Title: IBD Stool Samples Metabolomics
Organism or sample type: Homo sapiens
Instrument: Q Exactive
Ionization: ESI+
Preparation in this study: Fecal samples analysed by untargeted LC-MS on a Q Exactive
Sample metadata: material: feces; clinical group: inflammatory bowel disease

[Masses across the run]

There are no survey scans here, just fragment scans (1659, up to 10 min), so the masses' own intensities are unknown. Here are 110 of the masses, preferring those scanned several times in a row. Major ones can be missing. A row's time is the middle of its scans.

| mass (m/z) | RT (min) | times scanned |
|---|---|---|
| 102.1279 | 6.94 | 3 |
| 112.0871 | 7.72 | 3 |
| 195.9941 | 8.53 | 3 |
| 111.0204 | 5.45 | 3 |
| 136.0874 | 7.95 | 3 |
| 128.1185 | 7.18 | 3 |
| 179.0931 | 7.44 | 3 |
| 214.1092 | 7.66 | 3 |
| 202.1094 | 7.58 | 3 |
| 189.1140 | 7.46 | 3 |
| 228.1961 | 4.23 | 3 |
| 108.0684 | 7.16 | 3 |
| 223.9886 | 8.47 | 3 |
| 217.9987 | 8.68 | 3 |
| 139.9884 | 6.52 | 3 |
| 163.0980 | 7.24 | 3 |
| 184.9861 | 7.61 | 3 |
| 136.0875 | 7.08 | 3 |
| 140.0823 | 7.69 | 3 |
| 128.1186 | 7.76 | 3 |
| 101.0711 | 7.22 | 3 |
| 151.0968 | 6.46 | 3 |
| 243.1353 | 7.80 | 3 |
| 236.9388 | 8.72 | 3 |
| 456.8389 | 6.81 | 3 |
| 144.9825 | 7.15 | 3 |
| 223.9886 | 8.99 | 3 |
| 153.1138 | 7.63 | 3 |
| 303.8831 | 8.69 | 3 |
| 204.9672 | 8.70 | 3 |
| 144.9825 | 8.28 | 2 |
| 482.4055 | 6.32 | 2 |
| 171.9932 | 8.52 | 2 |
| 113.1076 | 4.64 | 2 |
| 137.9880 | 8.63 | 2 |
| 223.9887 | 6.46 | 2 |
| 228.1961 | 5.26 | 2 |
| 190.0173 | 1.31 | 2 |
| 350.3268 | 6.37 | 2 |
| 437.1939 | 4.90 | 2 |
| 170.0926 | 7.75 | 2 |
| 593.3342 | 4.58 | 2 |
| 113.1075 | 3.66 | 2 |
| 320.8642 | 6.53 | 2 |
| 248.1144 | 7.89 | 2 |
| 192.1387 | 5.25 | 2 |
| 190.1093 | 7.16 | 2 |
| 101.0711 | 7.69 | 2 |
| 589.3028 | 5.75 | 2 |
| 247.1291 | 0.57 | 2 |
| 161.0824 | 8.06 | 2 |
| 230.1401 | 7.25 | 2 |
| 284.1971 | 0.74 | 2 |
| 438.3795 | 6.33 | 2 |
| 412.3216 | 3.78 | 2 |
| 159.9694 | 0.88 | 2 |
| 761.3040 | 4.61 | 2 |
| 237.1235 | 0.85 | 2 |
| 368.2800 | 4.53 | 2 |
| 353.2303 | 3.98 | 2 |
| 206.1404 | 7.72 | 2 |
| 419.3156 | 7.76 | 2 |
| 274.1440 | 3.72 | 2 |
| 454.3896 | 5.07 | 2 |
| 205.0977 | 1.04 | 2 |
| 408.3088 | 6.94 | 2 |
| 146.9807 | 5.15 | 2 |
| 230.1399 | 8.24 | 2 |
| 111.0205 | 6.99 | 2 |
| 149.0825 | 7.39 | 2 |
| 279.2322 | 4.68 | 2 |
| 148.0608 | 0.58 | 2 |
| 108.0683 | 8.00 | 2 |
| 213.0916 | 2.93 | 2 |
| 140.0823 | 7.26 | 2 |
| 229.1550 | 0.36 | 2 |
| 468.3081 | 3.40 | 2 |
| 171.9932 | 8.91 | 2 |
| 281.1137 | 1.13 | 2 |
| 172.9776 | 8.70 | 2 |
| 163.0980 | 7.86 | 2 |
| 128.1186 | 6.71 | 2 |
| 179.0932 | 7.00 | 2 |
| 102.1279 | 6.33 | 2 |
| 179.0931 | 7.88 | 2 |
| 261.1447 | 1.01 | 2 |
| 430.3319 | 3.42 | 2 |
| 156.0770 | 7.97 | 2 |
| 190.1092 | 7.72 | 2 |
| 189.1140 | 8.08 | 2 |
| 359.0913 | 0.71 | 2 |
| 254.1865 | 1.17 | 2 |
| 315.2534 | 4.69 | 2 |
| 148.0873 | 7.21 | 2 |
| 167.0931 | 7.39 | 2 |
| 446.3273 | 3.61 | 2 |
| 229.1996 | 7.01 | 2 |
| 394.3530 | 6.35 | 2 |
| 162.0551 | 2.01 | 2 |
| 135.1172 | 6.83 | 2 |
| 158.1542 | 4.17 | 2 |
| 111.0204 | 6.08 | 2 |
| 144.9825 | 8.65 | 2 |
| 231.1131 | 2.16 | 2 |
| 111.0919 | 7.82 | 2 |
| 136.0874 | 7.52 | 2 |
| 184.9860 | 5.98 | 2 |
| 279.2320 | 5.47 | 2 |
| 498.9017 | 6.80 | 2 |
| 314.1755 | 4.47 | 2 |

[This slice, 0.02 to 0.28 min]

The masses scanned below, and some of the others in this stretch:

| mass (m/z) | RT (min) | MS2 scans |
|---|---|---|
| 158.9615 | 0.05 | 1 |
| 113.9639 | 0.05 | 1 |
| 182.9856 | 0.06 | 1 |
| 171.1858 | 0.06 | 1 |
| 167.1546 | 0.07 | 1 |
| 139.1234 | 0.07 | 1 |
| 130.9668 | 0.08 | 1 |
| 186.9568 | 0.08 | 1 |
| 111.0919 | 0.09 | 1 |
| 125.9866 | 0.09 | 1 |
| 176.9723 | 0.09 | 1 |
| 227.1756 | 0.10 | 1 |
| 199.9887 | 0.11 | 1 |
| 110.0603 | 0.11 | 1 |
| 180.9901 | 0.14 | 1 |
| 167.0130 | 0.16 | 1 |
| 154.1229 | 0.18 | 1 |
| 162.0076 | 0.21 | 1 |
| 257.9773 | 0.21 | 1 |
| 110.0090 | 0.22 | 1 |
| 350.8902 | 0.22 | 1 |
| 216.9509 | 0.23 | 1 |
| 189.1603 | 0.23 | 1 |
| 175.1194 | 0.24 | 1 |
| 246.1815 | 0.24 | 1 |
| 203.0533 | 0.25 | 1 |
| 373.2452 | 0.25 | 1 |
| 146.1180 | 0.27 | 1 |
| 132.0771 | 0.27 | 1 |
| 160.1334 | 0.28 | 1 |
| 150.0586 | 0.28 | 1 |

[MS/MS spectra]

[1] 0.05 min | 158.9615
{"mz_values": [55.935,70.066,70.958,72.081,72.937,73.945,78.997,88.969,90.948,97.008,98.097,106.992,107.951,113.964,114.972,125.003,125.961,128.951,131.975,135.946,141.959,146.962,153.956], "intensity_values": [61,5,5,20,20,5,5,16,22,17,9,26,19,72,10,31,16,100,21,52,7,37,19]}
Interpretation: Reads as salt cluster ion. Estimated probability 0.80.

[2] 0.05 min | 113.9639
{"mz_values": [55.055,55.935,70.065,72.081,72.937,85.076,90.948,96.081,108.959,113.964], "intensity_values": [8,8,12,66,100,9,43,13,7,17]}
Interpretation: Likely iron adduct ion: FeC2H4NO+. This scan alone may not settle the call. Estimated probability 0.95.

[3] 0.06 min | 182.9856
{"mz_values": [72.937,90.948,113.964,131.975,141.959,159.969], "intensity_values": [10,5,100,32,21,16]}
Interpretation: Reads as inorganic or metal-containing ion. Estimated probability 0.80.

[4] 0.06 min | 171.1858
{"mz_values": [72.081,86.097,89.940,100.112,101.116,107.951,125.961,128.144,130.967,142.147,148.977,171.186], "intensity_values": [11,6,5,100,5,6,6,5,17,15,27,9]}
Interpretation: Ion C10H23N2+, likely [M+H]+ of C10H22N2; structure open. Estimated probability 0.88.
Possible structures for C10H22N2 [M+H]+ (probability): N,N,N',N'-tetraethylethene-1,2-diamine, CCN(C=CN(CC)CC)CC: 0.17; not listed: 0.83

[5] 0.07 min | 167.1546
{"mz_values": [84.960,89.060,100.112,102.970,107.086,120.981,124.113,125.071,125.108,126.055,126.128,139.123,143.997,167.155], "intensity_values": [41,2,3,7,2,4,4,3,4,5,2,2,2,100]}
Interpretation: Best ion formula, uncertain: C10H19N2+. This spectrum alone may not be enough to confirm it.

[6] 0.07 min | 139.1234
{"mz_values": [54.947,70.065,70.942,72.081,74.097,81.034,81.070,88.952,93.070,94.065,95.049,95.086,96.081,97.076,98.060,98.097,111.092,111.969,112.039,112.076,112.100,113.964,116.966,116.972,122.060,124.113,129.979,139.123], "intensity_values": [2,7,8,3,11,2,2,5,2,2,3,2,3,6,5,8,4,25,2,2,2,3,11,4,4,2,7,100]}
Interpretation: Neutral losses: C2H4 to 111.092, C3H6 to 97.076. Best ion formula, uncertain: C8H15N2+. This spectrum alone may not be enough to confirm it.

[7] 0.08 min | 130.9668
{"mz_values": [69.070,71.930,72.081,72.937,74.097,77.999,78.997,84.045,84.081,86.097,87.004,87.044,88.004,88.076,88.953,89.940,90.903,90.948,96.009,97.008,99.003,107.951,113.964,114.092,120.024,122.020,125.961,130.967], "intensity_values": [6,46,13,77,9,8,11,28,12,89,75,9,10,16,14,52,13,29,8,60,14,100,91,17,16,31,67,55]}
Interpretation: Likely iron adduct ion: FeC2H5NO2+. Estimated probability 0.97.

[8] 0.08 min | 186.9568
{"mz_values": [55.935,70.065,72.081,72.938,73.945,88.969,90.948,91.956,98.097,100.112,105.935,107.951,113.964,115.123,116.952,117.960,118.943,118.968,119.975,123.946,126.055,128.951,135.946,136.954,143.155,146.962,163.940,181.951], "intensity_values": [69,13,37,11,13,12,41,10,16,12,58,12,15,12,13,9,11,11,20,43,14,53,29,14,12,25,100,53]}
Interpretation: Reads as inorganic or metal-containing ion. Estimated probability 0.80.

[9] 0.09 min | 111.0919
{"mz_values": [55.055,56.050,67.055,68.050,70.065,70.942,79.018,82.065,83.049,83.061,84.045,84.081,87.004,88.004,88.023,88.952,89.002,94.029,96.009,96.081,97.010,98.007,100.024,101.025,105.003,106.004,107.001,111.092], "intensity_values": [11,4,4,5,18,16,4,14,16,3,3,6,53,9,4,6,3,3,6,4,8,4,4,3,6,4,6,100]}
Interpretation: Neutral losses: HCN to 84.081. Best ion formula, uncertain: C6H11N2+. This spectrum alone may not be enough to confirm it.

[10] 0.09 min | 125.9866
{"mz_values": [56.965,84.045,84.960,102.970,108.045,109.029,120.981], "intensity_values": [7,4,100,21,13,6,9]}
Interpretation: Likely calcium adduct ion: CaC3H4NO2+. Estimated probability 0.65.

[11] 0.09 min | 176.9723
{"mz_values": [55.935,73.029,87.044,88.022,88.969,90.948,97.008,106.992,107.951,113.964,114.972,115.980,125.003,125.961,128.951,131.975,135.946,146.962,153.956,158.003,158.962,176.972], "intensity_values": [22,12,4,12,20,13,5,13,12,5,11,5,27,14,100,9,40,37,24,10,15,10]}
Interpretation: Reads as inorganic or metal-containing ion. Estimated probability 0.80.

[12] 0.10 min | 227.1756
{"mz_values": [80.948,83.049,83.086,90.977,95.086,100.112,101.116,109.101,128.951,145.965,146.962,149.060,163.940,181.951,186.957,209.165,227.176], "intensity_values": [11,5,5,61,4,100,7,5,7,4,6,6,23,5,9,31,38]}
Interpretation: Neutral losses: H2O to 209.165. Assigned product ions: 209.165 C12H21N2O+, 100.112 C6H14N+. Best ion formula, uncertain: C12H23N2O2+. Estimated probability 0.81.
Possible structures for C12H22N2O2 [M+H]+ (probability): 1,8-diazacyclotetradecane-2,7-dione, O=C1CCCCC(=O)NCCCCCCN1: 0.24; not listed: 0.76

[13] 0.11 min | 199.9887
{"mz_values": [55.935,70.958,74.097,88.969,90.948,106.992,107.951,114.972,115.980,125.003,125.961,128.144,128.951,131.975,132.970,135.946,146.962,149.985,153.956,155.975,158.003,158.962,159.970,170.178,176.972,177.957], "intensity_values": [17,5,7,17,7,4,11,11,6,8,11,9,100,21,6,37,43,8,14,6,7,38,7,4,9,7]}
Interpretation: Reads as inorganic or metal-containing ion. Estimated probability 0.80.

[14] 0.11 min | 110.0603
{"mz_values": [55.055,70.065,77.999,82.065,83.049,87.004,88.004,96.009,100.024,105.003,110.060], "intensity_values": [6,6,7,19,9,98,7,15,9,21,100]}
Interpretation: Neutral losses: CO to 82.065. Best ion formula, uncertain: C6H8NO+. This scan alone may not settle the call. Much of the strong signal is not assigned to this ion.

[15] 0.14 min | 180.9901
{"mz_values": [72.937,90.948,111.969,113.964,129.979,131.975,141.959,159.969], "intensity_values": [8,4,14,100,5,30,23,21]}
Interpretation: Reads as inorganic or metal-containing ion. Estimated probability 0.80.

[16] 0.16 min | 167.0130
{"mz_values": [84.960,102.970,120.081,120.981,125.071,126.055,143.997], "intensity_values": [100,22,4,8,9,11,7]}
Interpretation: Likely calcium adduct ion: CaC5H7N2O2+. Estimated probability 0.65.

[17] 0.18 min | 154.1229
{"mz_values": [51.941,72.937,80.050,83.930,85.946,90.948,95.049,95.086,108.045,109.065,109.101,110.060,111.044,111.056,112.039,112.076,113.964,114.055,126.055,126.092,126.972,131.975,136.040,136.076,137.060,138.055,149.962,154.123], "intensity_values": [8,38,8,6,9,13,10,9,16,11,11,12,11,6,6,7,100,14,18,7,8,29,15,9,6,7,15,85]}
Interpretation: Neutral losses: CH3NO to 109.101, C2H7N to 109.065. Best ion formula, uncertain: C9H16NO+. This scan alone may not settle the call. Much of the strong signal is not assigned to this ion.

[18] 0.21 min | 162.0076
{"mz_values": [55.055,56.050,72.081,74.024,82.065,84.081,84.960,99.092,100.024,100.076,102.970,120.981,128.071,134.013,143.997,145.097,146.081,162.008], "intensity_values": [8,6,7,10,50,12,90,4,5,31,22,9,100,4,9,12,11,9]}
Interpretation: Reads as inorganic or metal-containing ion. This scan alone may not settle the call. Estimated probability 0.78.

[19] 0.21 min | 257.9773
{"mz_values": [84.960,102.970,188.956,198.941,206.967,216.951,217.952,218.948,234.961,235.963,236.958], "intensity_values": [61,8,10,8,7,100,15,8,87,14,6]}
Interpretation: Reads as inorganic or metal-containing ion. Estimated probability 0.80.

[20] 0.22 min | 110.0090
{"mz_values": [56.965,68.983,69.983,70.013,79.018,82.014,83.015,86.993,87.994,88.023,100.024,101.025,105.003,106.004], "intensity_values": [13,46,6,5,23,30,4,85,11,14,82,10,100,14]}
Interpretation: Likely magnesium adduct ion: MgC3H4NO2+. Estimated probability 0.96.

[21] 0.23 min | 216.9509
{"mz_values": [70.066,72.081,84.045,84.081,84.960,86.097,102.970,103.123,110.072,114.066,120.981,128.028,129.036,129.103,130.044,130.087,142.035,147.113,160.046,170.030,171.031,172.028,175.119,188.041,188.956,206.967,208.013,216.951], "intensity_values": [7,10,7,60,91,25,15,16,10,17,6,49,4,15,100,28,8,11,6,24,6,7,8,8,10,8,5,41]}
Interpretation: No formula scored well. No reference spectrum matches.

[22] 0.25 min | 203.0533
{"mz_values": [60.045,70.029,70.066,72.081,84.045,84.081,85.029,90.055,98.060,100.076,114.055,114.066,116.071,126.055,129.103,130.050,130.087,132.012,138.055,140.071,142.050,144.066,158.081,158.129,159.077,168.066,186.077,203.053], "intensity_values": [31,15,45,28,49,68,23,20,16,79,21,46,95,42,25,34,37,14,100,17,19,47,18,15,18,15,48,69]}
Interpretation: By mass alone: 138.055 C7H8NO2+, 130.050 C5H8NO3+, 126.055 C6H8NO2+, 84.045 C4H6NO+, 60.045 C2H6NO+. Often a marker: 84.045 (glutamate or glutamine fragment); isomers are possible. No formula scored well. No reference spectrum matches.

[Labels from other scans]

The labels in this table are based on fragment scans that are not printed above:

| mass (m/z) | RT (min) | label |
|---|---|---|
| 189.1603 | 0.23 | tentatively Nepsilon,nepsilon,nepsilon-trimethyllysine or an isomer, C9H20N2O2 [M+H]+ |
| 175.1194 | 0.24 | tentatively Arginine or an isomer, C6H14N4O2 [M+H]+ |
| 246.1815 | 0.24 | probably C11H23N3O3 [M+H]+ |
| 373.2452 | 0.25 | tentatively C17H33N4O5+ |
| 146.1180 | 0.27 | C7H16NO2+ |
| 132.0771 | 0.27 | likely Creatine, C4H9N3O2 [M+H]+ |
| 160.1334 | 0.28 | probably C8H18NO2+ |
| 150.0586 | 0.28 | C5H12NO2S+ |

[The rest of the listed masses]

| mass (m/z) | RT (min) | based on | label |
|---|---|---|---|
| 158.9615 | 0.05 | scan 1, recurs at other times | probably a salt cluster ion (perhaps background, or a peak's tail) |
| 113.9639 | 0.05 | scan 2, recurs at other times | probably an iron adduct ion (perhaps background, or a peak's tail) |
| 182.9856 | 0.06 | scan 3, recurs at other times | probably an inorganic or metal-containing ion (perhaps background, or a peak's tail) |
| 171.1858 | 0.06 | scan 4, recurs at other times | probably C10H22N2 [M+H]+ (perhaps background, or a peak's tail) |
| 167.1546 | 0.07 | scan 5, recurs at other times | tentatively C10H19N2+ (perhaps background, or a peak's tail) |
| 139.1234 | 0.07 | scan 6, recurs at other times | tentatively C8H15N2+ (perhaps background, or a peak's tail) |
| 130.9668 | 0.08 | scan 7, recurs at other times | probably an iron adduct ion (perhaps background, or a peak's tail) |
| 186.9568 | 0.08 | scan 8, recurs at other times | probably an inorganic or metal-containing ion (perhaps background, or a peak's tail) |
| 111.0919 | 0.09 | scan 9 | tentatively C6H11N2+ |
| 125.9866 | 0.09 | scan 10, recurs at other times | probably a calcium adduct ion (perhaps background, or a peak's tail) |
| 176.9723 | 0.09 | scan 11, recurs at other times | probably an inorganic or metal-containing ion (perhaps background, or a peak's tail) |
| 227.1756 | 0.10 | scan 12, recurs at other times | tentatively C12H23N2O2+ (perhaps background, or a peak's tail) |
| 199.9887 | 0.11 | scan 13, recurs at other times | probably an inorganic or metal-containing ion (perhaps background, or a peak's tail) |
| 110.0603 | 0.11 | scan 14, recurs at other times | tentatively C6H8NO+ (the spectrum may be mixed) (perhaps background, or a peak's tail) |
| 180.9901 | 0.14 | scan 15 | probably an inorganic or metal-containing ion |
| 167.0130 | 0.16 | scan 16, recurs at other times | probably a calcium adduct ion (perhaps background, or a peak's tail) |
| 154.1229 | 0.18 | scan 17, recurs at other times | tentatively C9H16NO+ (the spectrum may be mixed) (perhaps background, or a peak's tail) |
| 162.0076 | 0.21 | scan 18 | probably an inorganic or metal-containing ion |
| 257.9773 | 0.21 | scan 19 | probably an inorganic or metal-containing ion |
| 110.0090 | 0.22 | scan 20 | probably a magnesium adduct ion |
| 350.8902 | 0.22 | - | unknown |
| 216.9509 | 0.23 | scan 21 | unknown |
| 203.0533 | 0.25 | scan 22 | unknown |